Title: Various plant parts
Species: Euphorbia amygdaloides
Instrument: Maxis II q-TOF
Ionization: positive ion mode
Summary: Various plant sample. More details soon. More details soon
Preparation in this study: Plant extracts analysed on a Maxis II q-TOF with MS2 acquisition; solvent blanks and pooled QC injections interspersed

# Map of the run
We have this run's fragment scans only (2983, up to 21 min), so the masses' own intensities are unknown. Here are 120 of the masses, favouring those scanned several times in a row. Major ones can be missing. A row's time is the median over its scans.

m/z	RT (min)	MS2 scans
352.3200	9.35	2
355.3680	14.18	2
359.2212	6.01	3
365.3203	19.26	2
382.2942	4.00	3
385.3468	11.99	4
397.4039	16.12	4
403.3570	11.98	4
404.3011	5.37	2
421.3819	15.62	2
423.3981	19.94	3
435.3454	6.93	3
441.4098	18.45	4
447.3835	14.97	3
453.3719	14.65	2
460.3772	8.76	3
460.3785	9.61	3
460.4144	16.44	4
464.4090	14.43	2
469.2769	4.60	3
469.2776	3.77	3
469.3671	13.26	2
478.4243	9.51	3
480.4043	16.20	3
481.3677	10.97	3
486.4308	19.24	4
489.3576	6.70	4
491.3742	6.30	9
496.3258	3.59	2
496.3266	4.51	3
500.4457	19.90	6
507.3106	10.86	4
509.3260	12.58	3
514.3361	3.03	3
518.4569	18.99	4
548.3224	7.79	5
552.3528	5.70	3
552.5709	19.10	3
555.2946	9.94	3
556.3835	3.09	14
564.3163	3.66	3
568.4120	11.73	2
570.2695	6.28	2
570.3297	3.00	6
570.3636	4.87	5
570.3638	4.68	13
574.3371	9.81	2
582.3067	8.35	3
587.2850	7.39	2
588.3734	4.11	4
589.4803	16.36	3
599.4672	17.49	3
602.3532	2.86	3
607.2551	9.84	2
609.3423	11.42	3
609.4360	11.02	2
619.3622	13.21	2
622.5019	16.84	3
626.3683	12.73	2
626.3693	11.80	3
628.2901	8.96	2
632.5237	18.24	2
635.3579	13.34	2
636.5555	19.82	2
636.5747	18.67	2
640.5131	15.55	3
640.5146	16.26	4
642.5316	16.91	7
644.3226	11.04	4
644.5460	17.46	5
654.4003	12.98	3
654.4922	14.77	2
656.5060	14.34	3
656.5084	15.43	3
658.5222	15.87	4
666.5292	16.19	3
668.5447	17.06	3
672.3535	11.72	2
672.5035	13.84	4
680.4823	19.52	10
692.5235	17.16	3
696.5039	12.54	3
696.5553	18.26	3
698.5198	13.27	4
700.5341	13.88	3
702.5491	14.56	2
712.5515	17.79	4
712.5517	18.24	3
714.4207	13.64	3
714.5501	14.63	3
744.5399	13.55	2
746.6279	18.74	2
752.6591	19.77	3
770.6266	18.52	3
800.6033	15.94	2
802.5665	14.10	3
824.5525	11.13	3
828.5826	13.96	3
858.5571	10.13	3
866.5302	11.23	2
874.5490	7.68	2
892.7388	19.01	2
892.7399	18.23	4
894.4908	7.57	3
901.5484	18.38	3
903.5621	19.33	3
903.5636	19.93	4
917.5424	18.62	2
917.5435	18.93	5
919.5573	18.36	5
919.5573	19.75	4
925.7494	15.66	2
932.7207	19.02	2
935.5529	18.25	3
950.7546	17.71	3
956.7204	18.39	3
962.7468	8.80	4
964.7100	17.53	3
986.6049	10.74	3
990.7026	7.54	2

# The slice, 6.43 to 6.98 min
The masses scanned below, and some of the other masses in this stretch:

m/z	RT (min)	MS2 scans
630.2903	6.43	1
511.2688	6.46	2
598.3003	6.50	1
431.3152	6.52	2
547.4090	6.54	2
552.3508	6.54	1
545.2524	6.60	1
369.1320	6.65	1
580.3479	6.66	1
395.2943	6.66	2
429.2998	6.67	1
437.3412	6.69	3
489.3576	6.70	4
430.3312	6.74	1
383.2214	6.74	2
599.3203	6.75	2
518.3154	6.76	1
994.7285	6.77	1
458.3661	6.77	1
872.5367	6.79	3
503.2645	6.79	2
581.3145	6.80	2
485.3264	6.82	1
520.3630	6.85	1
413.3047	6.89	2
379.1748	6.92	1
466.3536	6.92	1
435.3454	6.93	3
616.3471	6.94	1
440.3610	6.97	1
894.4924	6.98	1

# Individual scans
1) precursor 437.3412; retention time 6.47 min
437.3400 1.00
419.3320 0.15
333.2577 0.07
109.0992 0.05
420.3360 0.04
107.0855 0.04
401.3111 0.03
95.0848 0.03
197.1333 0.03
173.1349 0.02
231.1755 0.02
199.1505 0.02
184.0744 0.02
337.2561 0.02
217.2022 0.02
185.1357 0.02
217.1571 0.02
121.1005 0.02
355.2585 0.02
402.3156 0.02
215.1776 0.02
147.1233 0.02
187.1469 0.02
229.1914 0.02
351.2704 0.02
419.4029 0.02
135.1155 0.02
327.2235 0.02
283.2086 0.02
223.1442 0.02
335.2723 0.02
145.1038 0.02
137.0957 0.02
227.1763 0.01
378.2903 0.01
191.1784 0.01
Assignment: The ion is C30H45O2+. This ion alone may not settle the call.

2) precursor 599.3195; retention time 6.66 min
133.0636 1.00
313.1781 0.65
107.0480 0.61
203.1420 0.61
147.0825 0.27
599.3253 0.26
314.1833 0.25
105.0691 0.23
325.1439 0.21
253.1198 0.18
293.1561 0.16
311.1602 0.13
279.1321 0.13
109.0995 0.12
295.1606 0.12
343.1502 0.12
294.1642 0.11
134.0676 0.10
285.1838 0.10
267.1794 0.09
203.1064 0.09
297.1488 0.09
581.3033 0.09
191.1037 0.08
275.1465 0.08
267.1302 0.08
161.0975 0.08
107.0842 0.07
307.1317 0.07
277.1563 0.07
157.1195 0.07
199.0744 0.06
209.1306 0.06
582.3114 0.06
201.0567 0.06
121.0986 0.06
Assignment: Tentative composition C34H47O9+. Estimated probability 0.54.
Assigned peaks: 599.3253 = C34H47O9+ (precursor) | 313.1781 = C20H25O3+ | 307.1317 = C20H19O3+ | 285.1838 = C19H25O2+ | 277.1563 = C20H21O+ | 275.1465 = C13H23O6+ | 267.1794 = C12H27O6+ | 253.1198 = C17H17O2+ | 209.1306 = C16H17+ | 203.1420 = C14H19O+ | 203.1064 = C13H15O2+ | 199.0744 = C13H11O2+ | 133.0636 = C9H9O+ | 107.0842 = C8H11+ | 107.0480 = C7H7O+ | 105.0691 = C8H9+

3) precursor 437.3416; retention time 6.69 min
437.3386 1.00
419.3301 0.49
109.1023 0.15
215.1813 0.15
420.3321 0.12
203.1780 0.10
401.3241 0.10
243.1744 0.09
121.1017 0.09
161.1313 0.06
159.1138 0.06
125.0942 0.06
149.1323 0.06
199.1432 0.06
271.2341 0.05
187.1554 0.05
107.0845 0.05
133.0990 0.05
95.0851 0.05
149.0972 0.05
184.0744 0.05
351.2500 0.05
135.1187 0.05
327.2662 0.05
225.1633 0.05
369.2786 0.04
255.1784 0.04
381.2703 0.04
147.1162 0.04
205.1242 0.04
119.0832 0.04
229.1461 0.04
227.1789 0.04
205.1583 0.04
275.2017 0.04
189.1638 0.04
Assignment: Tentative composition C30H45O2+. This scan alone may not settle the call.

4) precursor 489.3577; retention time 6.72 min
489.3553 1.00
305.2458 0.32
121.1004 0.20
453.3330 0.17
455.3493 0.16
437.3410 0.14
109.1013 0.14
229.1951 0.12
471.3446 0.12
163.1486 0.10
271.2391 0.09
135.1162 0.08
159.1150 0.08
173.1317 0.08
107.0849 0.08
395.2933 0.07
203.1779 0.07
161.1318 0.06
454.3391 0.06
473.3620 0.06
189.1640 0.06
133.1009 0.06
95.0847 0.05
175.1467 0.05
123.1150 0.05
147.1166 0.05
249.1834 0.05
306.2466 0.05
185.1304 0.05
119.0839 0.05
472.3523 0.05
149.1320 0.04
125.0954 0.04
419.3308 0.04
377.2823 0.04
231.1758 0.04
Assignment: The ion is C30H49O5+. Estimated probability 0.91.
Assigned peaks: 489.3553 = C30H49O5+ (precursor) | 472.3523 = C30H48O4+• | 471.3446 = C30H47O4+ loss of H2O | 453.3330 = C30H45O3+ loss of 2 H2O | 395.2933 = C27H39O2+ | 377.2823 = C27H37O+ | 305.2458 = C20H33O2+ loss of C10H16O3 | 249.1834 = C16H25O2+ | 203.1779 = C15H23+ | 175.1467 = C13H19+ | 173.1317 = C13H17+ | 159.1150 = C12H15+ | 149.1320 = C11H17+ | 147.1166 = C11H15+ | 135.1162 = C10H15+ | 125.0954 = C8H13O+ | 119.0839 = C9H11+ | 109.1013 = C8H13+ | 107.0849 = C8H11+ | 95.0847 = C7H11+

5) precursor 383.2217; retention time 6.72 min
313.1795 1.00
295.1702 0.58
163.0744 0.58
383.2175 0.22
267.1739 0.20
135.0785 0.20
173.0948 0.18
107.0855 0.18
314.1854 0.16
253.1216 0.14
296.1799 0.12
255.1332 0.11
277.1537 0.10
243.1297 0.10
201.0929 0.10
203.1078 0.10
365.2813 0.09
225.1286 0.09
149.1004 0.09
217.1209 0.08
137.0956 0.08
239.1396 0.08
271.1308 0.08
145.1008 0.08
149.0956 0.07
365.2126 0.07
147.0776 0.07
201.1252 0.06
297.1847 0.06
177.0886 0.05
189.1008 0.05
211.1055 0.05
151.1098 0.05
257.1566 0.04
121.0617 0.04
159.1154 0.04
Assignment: The ion is C24H31O4+. Estimated probability 0.97.
Assigned peaks: 383.2175 = C24H31O4+ (precursor) | 313.1795 = C20H25O3+ loss of C4H6O | 297.1847 = C20H25O2+ loss of C4H6O2 | 271.1308 = C17H19O3+ loss of C7H12O | 267.1739 = C19H23O+ loss of C5H8O3 | 253.1216 = C17H17O2+ loss of C7H14O2 | 217.1209 = C14H17O2+ loss of C10H14O2 | 173.0948 = C12H13O+ | 163.0744 = C10H11O2+ | 159.1154 = C12H15+ | 149.0956 = C10H13O+ | 145.1008 = C11H13+ | 137.0956 = C9H13O+ | 107.0855 = C8H11+

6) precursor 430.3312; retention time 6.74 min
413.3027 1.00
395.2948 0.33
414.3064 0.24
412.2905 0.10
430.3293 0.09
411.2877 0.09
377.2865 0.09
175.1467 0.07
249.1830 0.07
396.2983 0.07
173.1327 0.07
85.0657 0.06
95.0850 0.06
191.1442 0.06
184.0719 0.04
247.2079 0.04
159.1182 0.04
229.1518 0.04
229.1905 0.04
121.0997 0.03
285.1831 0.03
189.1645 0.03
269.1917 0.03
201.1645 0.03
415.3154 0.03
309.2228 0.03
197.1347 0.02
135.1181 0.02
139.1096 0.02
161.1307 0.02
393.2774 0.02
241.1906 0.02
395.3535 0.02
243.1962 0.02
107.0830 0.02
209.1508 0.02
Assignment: Ion C27H44NO3+, likely [M+NH4]+ of C27H40O3; structure open. Estimated probability 0.93.
Assigned peaks: 430.3293 = C27H44NO3+ (precursor) | 413.3027 = C27H41O3+ loss of NH3 | 249.1830 = C16H25O2+ loss of C11H19NO | 175.1467 = C13H19+ | 95.0850 = C7H11+

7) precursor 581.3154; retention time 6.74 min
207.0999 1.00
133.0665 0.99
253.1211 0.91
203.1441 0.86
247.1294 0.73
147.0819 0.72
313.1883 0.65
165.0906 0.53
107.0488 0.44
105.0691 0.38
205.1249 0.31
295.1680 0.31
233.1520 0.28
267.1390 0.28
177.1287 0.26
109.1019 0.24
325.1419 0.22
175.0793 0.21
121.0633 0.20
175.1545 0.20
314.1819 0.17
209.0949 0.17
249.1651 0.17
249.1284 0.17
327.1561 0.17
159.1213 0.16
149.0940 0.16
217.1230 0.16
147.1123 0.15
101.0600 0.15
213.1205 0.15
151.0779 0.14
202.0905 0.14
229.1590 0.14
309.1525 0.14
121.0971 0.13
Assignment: Small ions: 165.0906 C10H13O2+, 147.1123 C6H15N2O2+, 107.0488 C7H7O+, 105.0691 C8H9+.

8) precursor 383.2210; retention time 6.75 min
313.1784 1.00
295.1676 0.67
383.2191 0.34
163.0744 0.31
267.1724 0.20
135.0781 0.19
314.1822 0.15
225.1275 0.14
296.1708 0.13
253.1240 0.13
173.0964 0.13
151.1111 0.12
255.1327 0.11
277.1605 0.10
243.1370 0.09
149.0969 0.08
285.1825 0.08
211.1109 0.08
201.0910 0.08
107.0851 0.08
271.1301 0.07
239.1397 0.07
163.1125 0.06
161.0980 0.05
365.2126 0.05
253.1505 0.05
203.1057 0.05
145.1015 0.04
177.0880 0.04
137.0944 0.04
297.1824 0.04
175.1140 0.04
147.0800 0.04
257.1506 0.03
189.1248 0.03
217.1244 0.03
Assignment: The ion is C24H31O4+. Estimated probability 0.97.
Assigned peaks: 383.2191 = C24H31O4+ (precursor) | 313.1784 = C20H25O3+ loss of C4H6O | 297.1824 = C20H25O2+ loss of C4H6O2 | 295.1676 = C20H23O2+ loss of C4H8O2 | 285.1825 = C19H25O2+ loss of C5H6O2 | 271.1301 = C17H19O3+ loss of C7H12O | 267.1724 = C19H23O+ loss of C5H8O3 | 243.1370 = C16H19O2+ loss of C8H12O2 | 211.1109 = C15H15O+ loss of C9H16O3 | 203.1057 = C13H15O2+ loss of C11H16O2 | 163.0744 = C10H11O2+ | 151.1111 = C10H15O+ | 137.0944 = C9H13O+ | 107.0851 = C8H11+

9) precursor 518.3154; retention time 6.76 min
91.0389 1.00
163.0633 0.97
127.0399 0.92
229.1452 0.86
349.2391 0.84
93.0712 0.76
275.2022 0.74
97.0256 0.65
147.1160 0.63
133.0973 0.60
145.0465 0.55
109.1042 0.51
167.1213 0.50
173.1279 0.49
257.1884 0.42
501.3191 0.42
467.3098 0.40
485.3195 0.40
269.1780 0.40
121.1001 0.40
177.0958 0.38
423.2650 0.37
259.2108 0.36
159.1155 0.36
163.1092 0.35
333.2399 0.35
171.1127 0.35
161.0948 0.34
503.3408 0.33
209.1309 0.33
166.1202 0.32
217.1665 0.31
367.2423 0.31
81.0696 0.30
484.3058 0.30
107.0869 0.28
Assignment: Small ions: 159.1155 C12H15+, 147.1160 C11H15+, 91.0389 C3H7O3+, 81.0696 C6H9+.

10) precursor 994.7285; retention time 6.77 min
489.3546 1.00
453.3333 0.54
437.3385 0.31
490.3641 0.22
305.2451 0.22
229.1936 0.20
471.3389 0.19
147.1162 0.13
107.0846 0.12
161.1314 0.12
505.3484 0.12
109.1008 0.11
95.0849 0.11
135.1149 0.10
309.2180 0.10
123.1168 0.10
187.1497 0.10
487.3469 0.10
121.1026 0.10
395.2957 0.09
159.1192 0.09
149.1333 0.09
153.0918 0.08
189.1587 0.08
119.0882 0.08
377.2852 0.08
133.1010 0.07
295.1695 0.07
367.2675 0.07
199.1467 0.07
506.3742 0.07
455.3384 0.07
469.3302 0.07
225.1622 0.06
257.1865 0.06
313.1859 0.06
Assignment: Small ions: 147.1162 C11H15+, 123.1168 C9H15+, 109.1008 C8H13+, 107.0846 C8H11+, 95.0849 C7H11+.

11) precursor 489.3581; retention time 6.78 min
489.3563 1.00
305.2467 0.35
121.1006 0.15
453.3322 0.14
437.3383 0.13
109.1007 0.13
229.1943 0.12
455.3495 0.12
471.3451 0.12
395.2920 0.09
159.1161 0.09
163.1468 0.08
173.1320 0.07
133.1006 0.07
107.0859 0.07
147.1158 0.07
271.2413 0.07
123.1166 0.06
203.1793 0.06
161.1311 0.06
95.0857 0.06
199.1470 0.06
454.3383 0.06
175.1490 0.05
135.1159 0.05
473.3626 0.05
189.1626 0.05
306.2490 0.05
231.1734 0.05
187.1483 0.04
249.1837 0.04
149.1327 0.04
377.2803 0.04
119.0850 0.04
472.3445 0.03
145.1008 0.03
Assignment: The ion is C30H49O5+. Estimated probability 0.91.
Assigned peaks: 489.3563 = C30H49O5+ (precursor) | 471.3451 = C30H47O4+ loss of H2O | 453.3322 = C30H45O3+ loss of 2 H2O | 395.2920 = C27H39O2+ | 377.2803 = C27H37O+ | 305.2467 = C20H33O2+ loss of C10H16O3 | 271.2413 = C20H31+ | 249.1837 = C16H25O2+ | 231.1734 = C16H23O+ | 229.1943 = C17H25+ | 203.1793 = C15H23+ | 199.1470 = C15H19+ | 189.1626 = C14H21+ | 173.1320 = C13H17+ | 163.1468 = C12H19+ | 159.1161 = C12H15+ | 147.1158 = C11H15+ | 145.1008 = C11H13+ | 135.1159 = C10H15+ | 123.1166 = C9H15+ | 119.0850 = C9H11+ | 109.1007 = C8H13+ | 107.0859 = C8H11+ | 95.0857 = C7H11+

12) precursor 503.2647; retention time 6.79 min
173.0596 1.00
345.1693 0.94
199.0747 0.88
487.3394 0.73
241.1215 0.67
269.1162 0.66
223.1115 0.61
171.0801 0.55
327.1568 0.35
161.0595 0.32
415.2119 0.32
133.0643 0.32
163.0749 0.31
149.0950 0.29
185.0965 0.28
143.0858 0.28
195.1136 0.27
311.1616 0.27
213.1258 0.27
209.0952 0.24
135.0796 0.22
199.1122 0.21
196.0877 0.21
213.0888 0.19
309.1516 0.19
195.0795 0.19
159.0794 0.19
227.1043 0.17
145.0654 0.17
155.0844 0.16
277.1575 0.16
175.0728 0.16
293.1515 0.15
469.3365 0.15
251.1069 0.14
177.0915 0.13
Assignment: Tentative composition C28H39O8+. This scan alone may not settle the call. Estimated probability 0.84.
Assigned peaks: 345.1693 = C20H25O5+ loss of C8H14O3 | 327.1568 = C20H23O4+ loss of C8H16O4 | 311.1616 = C20H23O3+ loss of C8H16O5 | 309.1516 = C13H25O8+ loss of C15H14 | 293.1515 = C20H21O2+ | 277.1575 = C20H21O+ | 269.1162 = C17H17O3+ | 241.1215 = C16H17O2+ | 227.1043 = C15H15O2+ | 223.1115 = C16H15O+ | 213.1258 = C15H17O+ | 213.0888 = C14H13O2+ | 209.0952 = C15H13O+ | 199.0747 = C13H11O2+ | 196.0877 = C14H12O+• | 195.0795 = C14H11O+ | 173.0596 = C11H9O2+ | 171.0801 = C12H11O+ | 163.0749 = C10H11O2+ | 161.0595 = C10H9O2+ | 159.0794 = C11H11O+ | 155.0844 = C12H11+ | 149.0950 = C10H13O+ | 135.0796 = C9H11O+ | 133.0643 = C9H9O+

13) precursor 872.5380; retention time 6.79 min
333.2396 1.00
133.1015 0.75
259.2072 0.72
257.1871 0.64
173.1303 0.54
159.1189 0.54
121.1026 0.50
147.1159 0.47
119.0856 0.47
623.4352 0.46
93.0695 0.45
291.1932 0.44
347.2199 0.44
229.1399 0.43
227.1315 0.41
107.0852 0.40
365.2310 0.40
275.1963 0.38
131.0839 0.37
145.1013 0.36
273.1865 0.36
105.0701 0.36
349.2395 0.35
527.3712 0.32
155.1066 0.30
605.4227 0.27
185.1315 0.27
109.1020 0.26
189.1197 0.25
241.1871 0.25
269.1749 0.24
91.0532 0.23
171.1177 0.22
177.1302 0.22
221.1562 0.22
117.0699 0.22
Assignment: Small ions: 147.1159 C11H15+, 119.0856 C9H11+, 117.0699 C9H9+, 107.0852 C8H11+, 93.0695 C7H9+, 91.0532 C7H7+. Often a marker: 91.0532 (benzyl or tropylium); isomers are possible.

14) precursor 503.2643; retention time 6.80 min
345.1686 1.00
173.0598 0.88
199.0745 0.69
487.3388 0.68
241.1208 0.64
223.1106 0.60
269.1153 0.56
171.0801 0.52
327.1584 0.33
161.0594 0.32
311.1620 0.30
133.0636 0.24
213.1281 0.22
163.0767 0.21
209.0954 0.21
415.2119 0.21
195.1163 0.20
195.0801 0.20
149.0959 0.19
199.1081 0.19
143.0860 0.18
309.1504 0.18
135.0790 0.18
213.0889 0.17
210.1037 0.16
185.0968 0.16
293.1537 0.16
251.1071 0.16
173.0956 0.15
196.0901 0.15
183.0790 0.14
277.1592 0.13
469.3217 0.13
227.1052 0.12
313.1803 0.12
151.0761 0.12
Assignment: Tentative composition C28H39O8+. This scan alone may not settle the call. Estimated probability 0.84.
Assigned peaks: 345.1686 = C20H25O5+ loss of C8H14O3 | 327.1584 = C20H23O4+ loss of C8H16O4 | 311.1620 = C20H23O3+ loss of C8H16O5 | 269.1153 = C17H17O3+ | 241.1208 = C16H17O2+ | 227.1052 = C15H15O2+ | 223.1106 = C16H15O+ | 213.0889 = C14H13O2+ | 210.1037 = C15H14O+• | 209.0954 = C15H13O+ | 199.0745 = C13H11O2+ | 195.1163 = C15H15+ | 195.0801 = C14H11O+ | 183.0790 = C13H11O+ | 173.0956 = C12H13O+ | 171.0801 = C12H11O+ | 161.0594 = C10H9O2+ | 149.0959 = C10H13O+ | 135.0790 = C9H11O+ | 133.0636 = C9H9O+

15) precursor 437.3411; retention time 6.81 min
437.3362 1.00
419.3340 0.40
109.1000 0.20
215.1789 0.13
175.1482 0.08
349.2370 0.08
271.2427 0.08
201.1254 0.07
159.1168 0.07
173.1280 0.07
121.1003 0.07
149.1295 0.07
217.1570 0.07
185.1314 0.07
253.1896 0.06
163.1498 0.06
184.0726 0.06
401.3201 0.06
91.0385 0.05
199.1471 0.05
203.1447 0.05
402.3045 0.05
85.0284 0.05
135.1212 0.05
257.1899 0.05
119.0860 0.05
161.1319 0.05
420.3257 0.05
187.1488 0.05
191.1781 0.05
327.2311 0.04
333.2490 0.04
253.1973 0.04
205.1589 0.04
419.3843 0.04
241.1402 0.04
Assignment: Small ions: 109.1000 C8H13+, 91.0385 C3H7O3+, 85.0284 C4H5O2+.

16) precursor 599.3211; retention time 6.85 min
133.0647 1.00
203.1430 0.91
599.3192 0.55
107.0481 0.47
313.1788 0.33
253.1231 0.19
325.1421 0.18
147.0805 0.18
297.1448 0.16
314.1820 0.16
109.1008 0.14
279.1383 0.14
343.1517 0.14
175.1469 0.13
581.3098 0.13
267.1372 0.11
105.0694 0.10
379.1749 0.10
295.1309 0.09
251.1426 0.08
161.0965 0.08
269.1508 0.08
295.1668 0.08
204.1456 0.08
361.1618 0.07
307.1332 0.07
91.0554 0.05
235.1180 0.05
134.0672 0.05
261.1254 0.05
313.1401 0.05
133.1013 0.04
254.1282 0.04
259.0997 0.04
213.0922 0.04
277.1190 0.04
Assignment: Tentative composition C34H47O9+. Estimated probability 0.65.
Assigned peaks: 599.3192 = C34H47O9+ (precursor) | 581.3098 = C34H45O8+ loss of H2O | 361.1618 = C20H25O6+ | 343.1517 = C20H23O5+ | 325.1421 = C20H21O4+ | 313.1788 = C20H25O3+ | 295.1668 = C20H23O2+ | 295.1309 = C19H19O3+ | 269.1508 = C18H21O2+ | 267.1372 = C18H19O2+ | 261.1254 = C19H17O+ | 259.0997 = C8H19O9+ | 251.1426 = C18H19O+ | 175.1469 = C13H19+ | 147.0805 = C10H11O+ | 133.0647 = C9H9O+ | 109.1008 = C8H13+ | 107.0481 = C7H7O+ | 105.0694 = C8H9+

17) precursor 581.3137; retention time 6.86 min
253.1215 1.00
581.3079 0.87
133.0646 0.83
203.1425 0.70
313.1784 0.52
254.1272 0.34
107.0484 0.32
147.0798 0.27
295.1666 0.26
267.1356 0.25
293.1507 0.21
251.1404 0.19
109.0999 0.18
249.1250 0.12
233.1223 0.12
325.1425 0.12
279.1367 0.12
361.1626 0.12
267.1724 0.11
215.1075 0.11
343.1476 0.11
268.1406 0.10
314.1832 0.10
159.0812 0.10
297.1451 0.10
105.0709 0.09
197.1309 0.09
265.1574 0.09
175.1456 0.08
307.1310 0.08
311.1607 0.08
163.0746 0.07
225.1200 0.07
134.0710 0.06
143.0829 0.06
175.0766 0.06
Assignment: Tentative composition C34H45O8+. Estimated probability 0.82.
Assigned peaks: 581.3079 = C34H45O8+ (precursor) | 361.1626 = C20H25O6+ | 325.1425 = C20H21O4+ | 313.1784 = C20H25O3+ | 307.1310 = C20H19O3+ | 295.1666 = C20H23O2+ | 293.1507 = C20H21O2+ | 279.1367 = C19H19O2+ | 267.1724 = C19H23O+ | 267.1356 = C18H19O2+ | 265.1574 = C19H21O+ | 253.1215 = C17H17O2+ | 249.1250 = C18H17O+ | 203.1425 = C14H19O+ | 197.1309 = C15H17+ | 163.0746 = C10H11O2+ | 147.0798 = C10H11O+ | 133.0646 = C9H9O+ | 109.0999 = C8H13+ | 107.0484 = C7H7O+

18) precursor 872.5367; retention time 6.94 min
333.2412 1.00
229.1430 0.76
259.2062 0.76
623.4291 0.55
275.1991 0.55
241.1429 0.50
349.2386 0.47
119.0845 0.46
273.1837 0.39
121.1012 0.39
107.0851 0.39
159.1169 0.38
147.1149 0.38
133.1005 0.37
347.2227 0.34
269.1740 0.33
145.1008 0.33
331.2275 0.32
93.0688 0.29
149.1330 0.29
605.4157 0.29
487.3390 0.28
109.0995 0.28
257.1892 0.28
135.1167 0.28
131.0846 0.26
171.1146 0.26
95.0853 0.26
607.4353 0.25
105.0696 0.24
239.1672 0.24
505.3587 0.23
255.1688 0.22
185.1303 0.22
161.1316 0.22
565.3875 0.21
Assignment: Small ions: 145.1008 C11H13+, 135.1167 C10H15+, 131.0846 C10H11+, 119.0845 C9H11+, 107.0851 C8H11+, 105.0696 C8H9+, 95.0853 C7H11+, 93.0688 C7H9+.

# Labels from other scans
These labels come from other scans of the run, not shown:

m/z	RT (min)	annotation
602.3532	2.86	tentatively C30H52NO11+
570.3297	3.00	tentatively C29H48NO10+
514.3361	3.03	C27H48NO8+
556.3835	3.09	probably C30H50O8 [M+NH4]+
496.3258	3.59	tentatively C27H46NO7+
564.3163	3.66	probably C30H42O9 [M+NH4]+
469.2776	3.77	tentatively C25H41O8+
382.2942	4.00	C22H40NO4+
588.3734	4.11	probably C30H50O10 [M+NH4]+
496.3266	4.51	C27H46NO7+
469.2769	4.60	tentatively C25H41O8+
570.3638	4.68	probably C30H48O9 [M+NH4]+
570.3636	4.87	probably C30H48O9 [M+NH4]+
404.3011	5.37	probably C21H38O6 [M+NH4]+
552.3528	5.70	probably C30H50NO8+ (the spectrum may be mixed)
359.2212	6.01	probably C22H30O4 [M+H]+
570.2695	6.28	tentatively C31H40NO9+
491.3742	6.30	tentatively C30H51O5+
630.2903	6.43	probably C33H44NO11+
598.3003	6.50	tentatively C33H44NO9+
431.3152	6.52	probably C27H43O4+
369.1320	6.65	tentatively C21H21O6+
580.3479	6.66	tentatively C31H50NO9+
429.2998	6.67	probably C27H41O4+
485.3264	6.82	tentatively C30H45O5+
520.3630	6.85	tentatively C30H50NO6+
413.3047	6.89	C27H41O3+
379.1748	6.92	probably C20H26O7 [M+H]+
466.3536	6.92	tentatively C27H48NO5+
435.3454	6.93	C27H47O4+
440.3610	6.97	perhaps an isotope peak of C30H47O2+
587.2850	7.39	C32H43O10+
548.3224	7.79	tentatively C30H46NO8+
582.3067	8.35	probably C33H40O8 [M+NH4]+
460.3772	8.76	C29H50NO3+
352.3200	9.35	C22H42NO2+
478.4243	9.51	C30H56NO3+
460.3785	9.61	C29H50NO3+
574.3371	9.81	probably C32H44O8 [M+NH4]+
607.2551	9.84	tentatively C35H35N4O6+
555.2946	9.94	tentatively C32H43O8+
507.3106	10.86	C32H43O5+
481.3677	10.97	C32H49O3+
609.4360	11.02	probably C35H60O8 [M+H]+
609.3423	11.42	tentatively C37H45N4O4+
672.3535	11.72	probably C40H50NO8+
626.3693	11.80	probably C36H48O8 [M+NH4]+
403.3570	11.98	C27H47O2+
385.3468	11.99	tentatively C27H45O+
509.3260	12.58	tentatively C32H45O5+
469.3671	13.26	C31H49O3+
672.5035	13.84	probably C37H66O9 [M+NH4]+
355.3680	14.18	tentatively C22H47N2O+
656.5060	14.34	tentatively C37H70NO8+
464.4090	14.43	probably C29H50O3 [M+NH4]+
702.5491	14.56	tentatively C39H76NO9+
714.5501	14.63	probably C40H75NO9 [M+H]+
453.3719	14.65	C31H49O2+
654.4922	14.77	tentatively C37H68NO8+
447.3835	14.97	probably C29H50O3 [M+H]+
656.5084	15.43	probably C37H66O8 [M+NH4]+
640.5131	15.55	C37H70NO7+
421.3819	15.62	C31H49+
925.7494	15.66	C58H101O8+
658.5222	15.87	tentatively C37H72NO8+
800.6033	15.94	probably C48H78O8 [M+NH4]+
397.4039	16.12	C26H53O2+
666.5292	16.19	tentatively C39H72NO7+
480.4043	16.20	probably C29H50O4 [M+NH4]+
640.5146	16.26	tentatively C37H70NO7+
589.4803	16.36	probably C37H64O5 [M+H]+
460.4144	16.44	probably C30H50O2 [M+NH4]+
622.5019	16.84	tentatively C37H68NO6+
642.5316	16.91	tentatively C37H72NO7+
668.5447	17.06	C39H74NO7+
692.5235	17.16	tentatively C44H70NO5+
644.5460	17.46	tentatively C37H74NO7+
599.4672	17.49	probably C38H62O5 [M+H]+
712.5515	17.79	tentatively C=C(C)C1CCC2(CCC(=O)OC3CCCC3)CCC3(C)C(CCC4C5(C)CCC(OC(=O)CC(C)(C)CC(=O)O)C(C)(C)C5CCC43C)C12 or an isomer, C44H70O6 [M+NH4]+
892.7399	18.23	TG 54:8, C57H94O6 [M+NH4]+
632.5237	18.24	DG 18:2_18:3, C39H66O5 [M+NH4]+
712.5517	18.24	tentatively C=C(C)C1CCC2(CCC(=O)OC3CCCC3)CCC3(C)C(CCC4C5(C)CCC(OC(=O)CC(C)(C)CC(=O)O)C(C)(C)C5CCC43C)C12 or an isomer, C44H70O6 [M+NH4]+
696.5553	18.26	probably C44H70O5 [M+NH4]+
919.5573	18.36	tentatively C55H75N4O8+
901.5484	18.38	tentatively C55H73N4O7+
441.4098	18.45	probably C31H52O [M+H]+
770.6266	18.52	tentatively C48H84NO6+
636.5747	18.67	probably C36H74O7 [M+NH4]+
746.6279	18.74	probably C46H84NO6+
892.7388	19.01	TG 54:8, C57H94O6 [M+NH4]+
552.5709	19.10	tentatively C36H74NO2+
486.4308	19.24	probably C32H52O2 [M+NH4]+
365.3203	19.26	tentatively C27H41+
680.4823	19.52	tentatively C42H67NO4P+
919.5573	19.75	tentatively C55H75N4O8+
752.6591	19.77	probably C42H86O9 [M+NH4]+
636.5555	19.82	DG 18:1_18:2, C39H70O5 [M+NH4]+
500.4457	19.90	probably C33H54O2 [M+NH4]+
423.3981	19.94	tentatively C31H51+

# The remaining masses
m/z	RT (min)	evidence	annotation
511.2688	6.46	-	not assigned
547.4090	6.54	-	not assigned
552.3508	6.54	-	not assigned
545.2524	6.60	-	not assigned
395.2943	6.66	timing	probably [M+H-H2O]+ of the molecule that gives 430.3312 (C27H40O3)
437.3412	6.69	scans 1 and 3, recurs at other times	probably C30H45O2+ (perhaps background, or a peak's tail)
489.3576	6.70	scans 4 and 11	C30H49O5+
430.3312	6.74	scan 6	probably C27H40O3 [M+NH4]+
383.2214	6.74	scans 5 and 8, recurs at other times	C24H31O4+ (perhaps background, or a peak's tail)
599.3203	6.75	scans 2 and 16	tentatively C34H47O9+
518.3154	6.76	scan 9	not assigned
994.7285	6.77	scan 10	not assigned
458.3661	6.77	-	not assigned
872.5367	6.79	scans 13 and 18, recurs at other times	not assigned (perhaps background, or a peak's tail)
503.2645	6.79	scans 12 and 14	tentatively C28H39O8+
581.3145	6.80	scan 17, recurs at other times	tentatively C34H45O8+ (perhaps background, or a peak's tail)
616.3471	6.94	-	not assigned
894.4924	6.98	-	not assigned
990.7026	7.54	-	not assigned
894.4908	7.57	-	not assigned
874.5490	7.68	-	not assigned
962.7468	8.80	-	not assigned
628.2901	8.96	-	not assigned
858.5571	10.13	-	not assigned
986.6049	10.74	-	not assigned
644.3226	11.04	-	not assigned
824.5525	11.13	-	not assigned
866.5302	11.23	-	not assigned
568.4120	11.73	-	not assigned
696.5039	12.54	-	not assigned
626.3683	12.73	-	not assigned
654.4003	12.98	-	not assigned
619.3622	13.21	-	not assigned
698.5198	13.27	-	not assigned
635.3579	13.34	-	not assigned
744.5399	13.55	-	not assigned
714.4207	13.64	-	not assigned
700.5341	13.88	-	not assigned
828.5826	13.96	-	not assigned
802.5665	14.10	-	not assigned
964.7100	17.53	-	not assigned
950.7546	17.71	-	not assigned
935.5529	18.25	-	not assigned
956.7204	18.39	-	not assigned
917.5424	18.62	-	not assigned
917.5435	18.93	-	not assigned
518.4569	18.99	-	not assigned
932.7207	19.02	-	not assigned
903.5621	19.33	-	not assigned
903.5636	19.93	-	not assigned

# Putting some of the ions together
- At 6.74 min, 2 masses probably come from one molecule, C27H40O3: 430.3312 [M+NH4]+ and 395.2943 [M+H-H2O]+.